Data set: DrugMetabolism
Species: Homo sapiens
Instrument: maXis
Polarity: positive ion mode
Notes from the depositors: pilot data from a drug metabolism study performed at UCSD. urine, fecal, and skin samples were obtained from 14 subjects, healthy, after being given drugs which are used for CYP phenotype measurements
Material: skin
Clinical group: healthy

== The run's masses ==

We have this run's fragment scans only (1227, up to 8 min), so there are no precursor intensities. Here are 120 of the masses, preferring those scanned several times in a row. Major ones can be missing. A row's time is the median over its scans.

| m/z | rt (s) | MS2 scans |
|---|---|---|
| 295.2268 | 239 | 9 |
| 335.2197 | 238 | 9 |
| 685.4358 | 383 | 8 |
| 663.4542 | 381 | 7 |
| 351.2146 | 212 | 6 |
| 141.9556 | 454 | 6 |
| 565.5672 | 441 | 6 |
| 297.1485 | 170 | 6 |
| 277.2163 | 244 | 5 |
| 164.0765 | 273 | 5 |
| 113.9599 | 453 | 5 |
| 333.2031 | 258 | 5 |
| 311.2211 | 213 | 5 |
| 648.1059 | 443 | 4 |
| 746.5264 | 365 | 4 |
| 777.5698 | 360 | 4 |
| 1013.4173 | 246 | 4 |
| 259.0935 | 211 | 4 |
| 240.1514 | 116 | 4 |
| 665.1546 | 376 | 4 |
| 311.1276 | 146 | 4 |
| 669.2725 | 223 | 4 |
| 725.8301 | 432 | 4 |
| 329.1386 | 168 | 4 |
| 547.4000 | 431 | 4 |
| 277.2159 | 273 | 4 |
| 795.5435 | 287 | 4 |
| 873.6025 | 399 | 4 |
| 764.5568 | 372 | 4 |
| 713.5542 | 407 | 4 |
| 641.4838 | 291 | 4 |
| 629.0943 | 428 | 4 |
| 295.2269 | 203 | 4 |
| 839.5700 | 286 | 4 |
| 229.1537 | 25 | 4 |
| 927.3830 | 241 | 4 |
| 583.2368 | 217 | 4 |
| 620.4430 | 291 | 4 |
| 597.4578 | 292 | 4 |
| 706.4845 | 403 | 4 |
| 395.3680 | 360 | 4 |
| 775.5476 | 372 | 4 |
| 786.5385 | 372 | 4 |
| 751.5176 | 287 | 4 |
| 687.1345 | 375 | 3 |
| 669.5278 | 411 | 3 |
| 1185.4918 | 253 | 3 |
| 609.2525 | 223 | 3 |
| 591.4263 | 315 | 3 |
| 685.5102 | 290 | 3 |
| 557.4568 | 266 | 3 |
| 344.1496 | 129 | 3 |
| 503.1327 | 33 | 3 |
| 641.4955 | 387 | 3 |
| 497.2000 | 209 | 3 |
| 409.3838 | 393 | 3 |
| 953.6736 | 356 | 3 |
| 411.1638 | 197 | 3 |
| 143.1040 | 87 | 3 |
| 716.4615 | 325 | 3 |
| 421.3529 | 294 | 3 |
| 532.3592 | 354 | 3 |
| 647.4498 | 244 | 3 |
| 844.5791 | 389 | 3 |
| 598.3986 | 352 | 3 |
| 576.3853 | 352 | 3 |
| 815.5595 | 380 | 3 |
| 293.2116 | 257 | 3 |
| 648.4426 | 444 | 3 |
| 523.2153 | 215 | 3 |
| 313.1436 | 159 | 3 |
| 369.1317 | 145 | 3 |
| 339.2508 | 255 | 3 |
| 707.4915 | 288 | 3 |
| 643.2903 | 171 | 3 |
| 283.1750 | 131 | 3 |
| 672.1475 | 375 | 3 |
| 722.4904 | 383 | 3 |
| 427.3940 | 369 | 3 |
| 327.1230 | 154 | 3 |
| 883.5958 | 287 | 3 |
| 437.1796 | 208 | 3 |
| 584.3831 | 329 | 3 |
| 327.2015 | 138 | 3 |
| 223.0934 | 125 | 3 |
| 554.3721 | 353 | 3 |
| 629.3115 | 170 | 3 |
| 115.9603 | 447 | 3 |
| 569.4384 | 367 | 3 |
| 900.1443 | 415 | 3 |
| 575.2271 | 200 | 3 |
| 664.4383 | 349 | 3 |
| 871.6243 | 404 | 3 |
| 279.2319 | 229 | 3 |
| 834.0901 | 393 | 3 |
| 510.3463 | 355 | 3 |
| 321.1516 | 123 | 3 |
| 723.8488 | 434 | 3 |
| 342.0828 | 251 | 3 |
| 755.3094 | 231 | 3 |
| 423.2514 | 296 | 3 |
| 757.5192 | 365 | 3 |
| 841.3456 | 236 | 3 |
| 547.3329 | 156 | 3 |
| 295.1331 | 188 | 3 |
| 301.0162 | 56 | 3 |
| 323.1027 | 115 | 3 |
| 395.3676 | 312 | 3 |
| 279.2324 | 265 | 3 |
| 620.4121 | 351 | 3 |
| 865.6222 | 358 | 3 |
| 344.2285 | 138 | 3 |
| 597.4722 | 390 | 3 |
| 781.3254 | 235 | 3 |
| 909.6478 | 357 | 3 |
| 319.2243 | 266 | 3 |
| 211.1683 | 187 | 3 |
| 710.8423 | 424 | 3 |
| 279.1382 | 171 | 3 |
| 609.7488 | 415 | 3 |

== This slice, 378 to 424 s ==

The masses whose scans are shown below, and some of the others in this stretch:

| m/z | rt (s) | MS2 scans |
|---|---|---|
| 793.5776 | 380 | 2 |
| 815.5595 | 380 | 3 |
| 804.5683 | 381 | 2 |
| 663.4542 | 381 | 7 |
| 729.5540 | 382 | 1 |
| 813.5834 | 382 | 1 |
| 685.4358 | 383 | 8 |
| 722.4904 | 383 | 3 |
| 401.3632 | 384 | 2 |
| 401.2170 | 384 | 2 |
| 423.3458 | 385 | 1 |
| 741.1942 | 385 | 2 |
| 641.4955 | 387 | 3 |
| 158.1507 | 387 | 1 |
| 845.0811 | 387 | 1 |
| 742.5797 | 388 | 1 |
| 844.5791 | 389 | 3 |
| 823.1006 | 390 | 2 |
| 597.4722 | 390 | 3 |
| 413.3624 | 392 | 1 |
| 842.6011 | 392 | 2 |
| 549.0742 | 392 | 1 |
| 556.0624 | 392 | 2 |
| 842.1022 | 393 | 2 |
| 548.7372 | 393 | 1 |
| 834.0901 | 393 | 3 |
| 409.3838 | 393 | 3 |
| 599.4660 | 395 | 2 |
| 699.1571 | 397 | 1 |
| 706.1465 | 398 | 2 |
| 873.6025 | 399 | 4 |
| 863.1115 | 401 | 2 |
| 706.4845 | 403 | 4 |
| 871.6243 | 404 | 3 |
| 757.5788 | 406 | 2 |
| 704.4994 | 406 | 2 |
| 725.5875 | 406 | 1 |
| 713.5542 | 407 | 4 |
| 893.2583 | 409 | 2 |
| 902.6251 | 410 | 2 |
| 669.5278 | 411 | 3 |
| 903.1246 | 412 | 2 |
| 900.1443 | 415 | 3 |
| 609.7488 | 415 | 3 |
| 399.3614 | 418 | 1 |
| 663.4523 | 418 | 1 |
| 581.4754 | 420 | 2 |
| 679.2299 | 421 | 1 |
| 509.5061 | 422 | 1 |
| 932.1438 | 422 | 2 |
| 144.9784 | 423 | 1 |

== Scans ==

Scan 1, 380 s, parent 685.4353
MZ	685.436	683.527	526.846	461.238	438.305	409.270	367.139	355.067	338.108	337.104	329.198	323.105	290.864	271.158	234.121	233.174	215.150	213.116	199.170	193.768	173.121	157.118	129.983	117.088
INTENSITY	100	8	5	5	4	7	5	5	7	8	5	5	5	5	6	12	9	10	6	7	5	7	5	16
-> Composition C42H63NaO4P+; not identified further. This ion alone may not settle the call.

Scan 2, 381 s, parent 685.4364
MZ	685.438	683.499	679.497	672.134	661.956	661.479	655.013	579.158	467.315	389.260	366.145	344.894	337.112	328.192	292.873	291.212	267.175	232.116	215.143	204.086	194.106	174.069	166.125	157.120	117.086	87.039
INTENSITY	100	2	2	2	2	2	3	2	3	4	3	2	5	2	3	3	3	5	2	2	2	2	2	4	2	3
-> Composition C42H63NaO4P+; not identified further. This ion alone may not settle the call.

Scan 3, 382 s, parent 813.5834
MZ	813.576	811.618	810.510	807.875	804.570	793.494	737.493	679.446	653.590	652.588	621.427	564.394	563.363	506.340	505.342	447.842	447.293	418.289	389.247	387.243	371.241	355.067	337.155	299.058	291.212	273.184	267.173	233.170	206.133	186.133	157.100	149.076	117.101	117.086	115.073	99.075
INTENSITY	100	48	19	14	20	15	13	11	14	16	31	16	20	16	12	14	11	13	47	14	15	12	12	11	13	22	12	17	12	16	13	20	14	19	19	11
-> Tentative composition C47H83NaO7P+. This ion alone may not settle the call.

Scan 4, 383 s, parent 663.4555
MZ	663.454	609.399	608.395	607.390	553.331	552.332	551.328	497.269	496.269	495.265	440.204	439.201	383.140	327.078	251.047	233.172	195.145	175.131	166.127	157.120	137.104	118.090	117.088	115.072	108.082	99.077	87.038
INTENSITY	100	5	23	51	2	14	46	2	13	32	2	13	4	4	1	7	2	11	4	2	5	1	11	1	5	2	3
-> [M+H]+, C42H63O4P, O=P(Oc1ccc(C(C)(C)C)cc1C(C)(C)C)(Oc1ccc(C(C)(C)C)cc1C(C)(C)C)Oc1ccc(C(C)(C)C)cc1C(C)(C)C, Tris(2,4-di-tert-butylphenyl)phosphate [level 2].
Peaks:
  663.454 C42H64O4P+ (precursor)
  607.390 C38H56O4P+ (loss of C4H8)
  551.328 C34H48O4P+
  495.265 C30H40O4P+
  439.201 C26H32O4P+
  383.140 C22H24O4P+

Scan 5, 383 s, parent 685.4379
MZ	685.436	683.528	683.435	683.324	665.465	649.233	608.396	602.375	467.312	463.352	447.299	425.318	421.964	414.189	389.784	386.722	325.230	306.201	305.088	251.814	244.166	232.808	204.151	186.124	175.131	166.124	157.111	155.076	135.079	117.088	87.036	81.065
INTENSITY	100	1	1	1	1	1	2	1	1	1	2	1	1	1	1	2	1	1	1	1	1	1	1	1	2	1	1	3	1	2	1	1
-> Comes out with scan 4, and the two masses fit one molecule, C42H63O4P, as [M+H]+ there and [M+Na]+ here. That would make the ion C42H63NaO4P+.

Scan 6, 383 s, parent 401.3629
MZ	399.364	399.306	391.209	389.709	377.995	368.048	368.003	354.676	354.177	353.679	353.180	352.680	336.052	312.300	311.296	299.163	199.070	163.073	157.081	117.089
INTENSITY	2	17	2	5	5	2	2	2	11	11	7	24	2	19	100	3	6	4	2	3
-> Tentatively 2-(2-ethoxyethoxy)ethyl octadecanoate, CCCCCCCCCCCCCCCCCC(=O)OCCOCCOCC or a related isomer (C24H48O4, [M+H]+). Likely class: Fatty Acyls.
Peaks:
  311.296 C20H39O2+ (loss of C4H10O2)

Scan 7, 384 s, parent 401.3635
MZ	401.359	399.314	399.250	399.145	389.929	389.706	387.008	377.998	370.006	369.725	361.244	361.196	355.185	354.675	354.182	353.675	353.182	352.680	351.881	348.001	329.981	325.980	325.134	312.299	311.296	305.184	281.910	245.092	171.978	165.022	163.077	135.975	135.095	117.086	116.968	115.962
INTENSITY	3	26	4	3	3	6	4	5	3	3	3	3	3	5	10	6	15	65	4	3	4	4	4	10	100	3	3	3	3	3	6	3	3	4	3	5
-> Composition C24H49O4+; not identified further. A better scan would help confirm this.

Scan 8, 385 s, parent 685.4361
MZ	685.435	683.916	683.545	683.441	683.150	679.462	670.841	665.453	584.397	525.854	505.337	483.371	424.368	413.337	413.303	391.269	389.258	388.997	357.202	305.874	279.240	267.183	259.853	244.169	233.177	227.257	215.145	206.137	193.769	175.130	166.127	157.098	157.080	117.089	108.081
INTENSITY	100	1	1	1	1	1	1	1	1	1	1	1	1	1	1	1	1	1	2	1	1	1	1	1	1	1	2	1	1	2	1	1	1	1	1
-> Comes out with scan 4, and the two masses fit one molecule, C42H63O4P, as [M+H]+ there and [M+Na]+ here. The ion is then C42H63NaO4P+.

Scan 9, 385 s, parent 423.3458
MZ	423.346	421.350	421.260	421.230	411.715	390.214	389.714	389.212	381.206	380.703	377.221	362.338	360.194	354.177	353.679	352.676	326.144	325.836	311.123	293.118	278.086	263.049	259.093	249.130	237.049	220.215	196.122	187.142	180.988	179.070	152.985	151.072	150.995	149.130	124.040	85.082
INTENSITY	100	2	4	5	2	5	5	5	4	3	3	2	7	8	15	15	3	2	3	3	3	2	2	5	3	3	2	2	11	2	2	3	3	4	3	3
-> Comes out with scan 6, and the two masses fit one molecule, C24H48O4, as [M+H]+ there and [M+Na]+ here. The ion is then C24H48NaO4+.

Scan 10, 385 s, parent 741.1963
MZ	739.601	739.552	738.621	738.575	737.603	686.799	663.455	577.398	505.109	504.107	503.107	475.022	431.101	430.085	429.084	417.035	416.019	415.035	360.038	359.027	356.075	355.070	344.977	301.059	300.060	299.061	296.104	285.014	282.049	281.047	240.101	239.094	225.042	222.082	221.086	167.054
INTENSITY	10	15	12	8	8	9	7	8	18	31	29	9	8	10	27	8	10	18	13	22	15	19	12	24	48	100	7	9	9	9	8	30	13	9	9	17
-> Likely siloxane background ion. A better scan would help confirm this.

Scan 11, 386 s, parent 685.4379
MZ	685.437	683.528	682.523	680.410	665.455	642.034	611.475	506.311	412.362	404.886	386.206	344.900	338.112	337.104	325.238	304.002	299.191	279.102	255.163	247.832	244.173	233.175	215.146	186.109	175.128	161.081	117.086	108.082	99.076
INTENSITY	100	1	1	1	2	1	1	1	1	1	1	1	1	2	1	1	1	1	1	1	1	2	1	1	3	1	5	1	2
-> Comes out with scan 4, and the two masses fit one molecule, C42H63O4P, as [M+H]+ there and [M+Na]+ here. That would make the ion C42H63NaO4P+.

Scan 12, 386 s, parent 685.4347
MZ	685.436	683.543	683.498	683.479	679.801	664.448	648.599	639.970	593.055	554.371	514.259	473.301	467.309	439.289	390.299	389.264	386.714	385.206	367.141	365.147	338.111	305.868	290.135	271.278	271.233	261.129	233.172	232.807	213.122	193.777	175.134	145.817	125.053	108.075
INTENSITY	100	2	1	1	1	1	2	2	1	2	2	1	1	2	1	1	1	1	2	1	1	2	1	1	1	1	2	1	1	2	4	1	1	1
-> Appears at about the same time as scan 4, and together they fit one molecule, C42H63O4P, as [M+H]+ there and [M+Na]+ here. The ion is then C42H63NaO4P+.

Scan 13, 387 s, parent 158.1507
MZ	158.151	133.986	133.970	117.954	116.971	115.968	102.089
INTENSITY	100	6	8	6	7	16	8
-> Likely inorganic or metal-containing ion. A better scan would help confirm this.

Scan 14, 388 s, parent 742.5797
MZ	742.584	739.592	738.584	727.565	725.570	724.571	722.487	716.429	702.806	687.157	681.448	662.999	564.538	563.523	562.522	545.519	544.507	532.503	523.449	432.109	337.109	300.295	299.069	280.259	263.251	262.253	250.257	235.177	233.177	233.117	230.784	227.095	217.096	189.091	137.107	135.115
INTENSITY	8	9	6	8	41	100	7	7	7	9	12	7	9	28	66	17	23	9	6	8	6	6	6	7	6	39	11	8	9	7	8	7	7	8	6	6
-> C42H80NO9+; most likely C42H79NO9 as [M+H]+. No structure assigned.
Peaks:
  742.584 C42H80NO9+ (precursor)
  724.571 C42H78NO8+ (loss of H2O)
  564.538 C36H70NO3+
  562.522 C36H68NO3+
  544.507 C36H66NO2+
  532.503 C35H66NO2+
  262.253 C18H32N+
  233.117 C14H17O3+
  189.091 C12H13O2+
  135.115 C10H15+

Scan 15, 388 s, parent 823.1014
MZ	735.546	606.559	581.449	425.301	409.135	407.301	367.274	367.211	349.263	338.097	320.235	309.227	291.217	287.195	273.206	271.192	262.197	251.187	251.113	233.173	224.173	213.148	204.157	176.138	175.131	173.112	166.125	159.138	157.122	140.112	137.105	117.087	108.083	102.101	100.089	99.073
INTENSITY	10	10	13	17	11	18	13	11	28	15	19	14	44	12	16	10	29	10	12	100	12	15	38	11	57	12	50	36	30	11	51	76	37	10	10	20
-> Low-mass fragments fit 102.101 C4H12N3+. No confident formula. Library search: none.

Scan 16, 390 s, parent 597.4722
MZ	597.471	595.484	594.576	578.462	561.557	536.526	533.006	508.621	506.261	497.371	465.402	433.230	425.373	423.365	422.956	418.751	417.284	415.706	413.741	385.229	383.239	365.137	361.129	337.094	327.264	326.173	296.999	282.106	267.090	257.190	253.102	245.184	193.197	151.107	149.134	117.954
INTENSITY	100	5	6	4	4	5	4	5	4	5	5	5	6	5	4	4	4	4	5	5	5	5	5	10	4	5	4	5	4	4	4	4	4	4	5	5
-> Tentative composition C35H65O7+.

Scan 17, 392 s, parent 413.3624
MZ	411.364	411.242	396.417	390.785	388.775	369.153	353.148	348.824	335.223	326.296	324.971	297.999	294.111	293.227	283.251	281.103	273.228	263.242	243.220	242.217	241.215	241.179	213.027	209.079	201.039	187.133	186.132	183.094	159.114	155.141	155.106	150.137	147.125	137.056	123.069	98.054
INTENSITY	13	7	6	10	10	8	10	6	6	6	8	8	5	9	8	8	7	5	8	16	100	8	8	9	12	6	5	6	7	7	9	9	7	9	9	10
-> Tentative composition C25H49O4+.
Peaks:
  241.215 C15H29O2+
  241.179 C14H25O3+
  187.133 C10H19O3+
  155.141 C10H19O+
  155.106 C9H15O2+

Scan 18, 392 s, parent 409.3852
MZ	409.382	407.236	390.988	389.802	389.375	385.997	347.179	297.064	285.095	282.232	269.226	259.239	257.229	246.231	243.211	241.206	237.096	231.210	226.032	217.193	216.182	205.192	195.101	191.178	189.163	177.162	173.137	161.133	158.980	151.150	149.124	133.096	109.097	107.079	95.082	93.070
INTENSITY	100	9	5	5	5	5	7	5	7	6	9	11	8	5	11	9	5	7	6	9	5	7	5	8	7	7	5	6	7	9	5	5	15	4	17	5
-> Tentative composition C30H49+. A better scan would help confirm this.

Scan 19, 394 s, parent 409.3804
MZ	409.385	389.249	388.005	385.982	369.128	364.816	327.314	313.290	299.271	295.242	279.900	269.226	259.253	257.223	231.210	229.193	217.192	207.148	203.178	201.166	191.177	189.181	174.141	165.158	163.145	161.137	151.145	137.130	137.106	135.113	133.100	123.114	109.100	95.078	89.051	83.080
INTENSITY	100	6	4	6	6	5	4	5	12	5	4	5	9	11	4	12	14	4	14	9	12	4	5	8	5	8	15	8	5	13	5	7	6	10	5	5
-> Tentative composition C30H49+. A better scan would help confirm this.

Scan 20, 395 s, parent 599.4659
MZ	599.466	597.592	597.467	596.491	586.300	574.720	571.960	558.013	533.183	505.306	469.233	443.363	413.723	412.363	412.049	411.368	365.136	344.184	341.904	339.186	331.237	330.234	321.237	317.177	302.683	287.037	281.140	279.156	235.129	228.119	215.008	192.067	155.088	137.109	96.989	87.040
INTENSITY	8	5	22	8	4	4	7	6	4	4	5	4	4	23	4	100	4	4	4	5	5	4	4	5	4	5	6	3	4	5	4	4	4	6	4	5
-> Tentative composition C38H63O5+. A better scan would help confirm this. Some main peaks are unassigned, so the spectrum may be mixed.

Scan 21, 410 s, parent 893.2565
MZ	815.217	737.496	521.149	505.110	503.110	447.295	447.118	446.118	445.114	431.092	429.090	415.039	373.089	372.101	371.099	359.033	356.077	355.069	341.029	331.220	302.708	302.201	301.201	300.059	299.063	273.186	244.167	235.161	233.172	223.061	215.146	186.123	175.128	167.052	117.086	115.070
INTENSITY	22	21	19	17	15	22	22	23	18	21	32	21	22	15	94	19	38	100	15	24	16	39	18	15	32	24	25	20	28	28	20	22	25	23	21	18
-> Likely siloxane background ion. A better scan would help confirm this.

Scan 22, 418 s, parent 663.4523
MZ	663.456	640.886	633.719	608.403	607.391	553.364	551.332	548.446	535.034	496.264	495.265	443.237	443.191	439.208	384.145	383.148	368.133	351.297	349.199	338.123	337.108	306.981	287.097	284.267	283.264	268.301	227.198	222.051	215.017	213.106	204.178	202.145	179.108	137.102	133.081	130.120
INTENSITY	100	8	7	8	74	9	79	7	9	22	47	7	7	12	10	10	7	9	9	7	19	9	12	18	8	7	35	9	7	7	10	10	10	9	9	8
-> C42H64O4P+; most likely C42H63O4P as [M+H]+. No structure assigned.

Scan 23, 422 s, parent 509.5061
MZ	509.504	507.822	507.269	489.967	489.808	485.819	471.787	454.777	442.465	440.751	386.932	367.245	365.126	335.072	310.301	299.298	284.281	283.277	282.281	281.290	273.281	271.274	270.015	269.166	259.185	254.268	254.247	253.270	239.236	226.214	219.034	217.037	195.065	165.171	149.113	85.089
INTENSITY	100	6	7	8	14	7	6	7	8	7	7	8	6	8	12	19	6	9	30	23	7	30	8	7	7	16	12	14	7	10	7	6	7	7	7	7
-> Composition C32H65N2O2+; not identified further. A better scan would help confirm this.

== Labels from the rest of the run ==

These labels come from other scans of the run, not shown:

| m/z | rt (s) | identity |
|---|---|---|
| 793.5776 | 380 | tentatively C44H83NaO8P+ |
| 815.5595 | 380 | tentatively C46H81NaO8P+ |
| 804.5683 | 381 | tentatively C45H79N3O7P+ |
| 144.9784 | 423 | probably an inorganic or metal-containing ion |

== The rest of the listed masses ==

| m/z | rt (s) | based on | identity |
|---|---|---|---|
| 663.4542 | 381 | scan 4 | putatively Tris(2,4-di-tert-butylphenyl)phosphate, C42H63O4P [M+H]+, usually a lab contaminant |
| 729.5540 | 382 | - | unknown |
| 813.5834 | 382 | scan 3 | tentatively C47H83NaO7P+ |
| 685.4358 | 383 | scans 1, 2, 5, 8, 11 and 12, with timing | probably [M+Na]+ of the molecule that gives 663.4542 (putatively Tris(2,4-di-tert-butylphenyl)phosphate), usually a lab contaminant |
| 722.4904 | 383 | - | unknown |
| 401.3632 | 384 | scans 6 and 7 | tentatively 2-(2-ethoxyethoxy)ethyl octadecanoate or an isomer, C24H48O4 [M+H]+ |
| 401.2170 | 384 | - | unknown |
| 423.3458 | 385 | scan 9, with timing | probably [M+Na]+ of the molecule that gives 401.3632 (tentatively 2-(2-ethoxyethoxy)ethyl octadecanoate or an isomer) |
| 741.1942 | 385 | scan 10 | probably a siloxane background ion |
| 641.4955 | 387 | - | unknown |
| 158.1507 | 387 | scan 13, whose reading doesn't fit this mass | unknown |
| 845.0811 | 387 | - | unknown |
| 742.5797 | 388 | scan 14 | probably C42H79NO9 [M+H]+ |
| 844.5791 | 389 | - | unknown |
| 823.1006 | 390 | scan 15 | unknown |
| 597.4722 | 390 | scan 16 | tentatively C35H65O7+ |
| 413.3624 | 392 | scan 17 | tentatively C25H49O4+ |
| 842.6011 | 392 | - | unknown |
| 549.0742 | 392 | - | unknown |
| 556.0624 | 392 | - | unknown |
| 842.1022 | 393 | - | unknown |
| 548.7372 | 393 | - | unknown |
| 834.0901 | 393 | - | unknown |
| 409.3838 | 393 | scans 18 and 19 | tentatively C30H49+ |
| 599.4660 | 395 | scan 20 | tentatively C38H63O5+ (the spectrum may be mixed) |
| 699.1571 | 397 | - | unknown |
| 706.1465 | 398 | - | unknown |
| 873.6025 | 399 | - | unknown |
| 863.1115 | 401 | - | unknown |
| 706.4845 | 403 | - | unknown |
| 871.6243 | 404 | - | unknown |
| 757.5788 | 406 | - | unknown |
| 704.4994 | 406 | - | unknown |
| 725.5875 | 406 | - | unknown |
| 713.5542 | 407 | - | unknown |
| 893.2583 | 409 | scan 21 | probably a siloxane background ion |
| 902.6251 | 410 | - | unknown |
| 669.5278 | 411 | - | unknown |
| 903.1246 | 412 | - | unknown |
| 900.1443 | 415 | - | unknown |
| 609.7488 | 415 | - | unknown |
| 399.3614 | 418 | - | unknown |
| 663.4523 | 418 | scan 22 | probably C42H63O4P [M+H]+ |
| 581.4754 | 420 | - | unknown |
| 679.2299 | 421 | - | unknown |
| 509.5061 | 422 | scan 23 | probably C32H65N2O2+ |
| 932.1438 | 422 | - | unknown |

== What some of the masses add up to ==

- At 381 s, 2 masses probably come from one molecule, putatively Tris(2,4-di-tert-butylphenyl)phosphate (C42H63O4P), usually a lab contaminant: 663.4542 [M+H]+ and 685.4358 [M+Na]+.
- At 384 s, 2 masses probably come from one molecule, tentatively 2-(2-ethoxyethoxy)ethyl octadecanoate or an isomer (C24H48O4): 401.3632 [M+H]+ and 423.3458 [M+Na]+.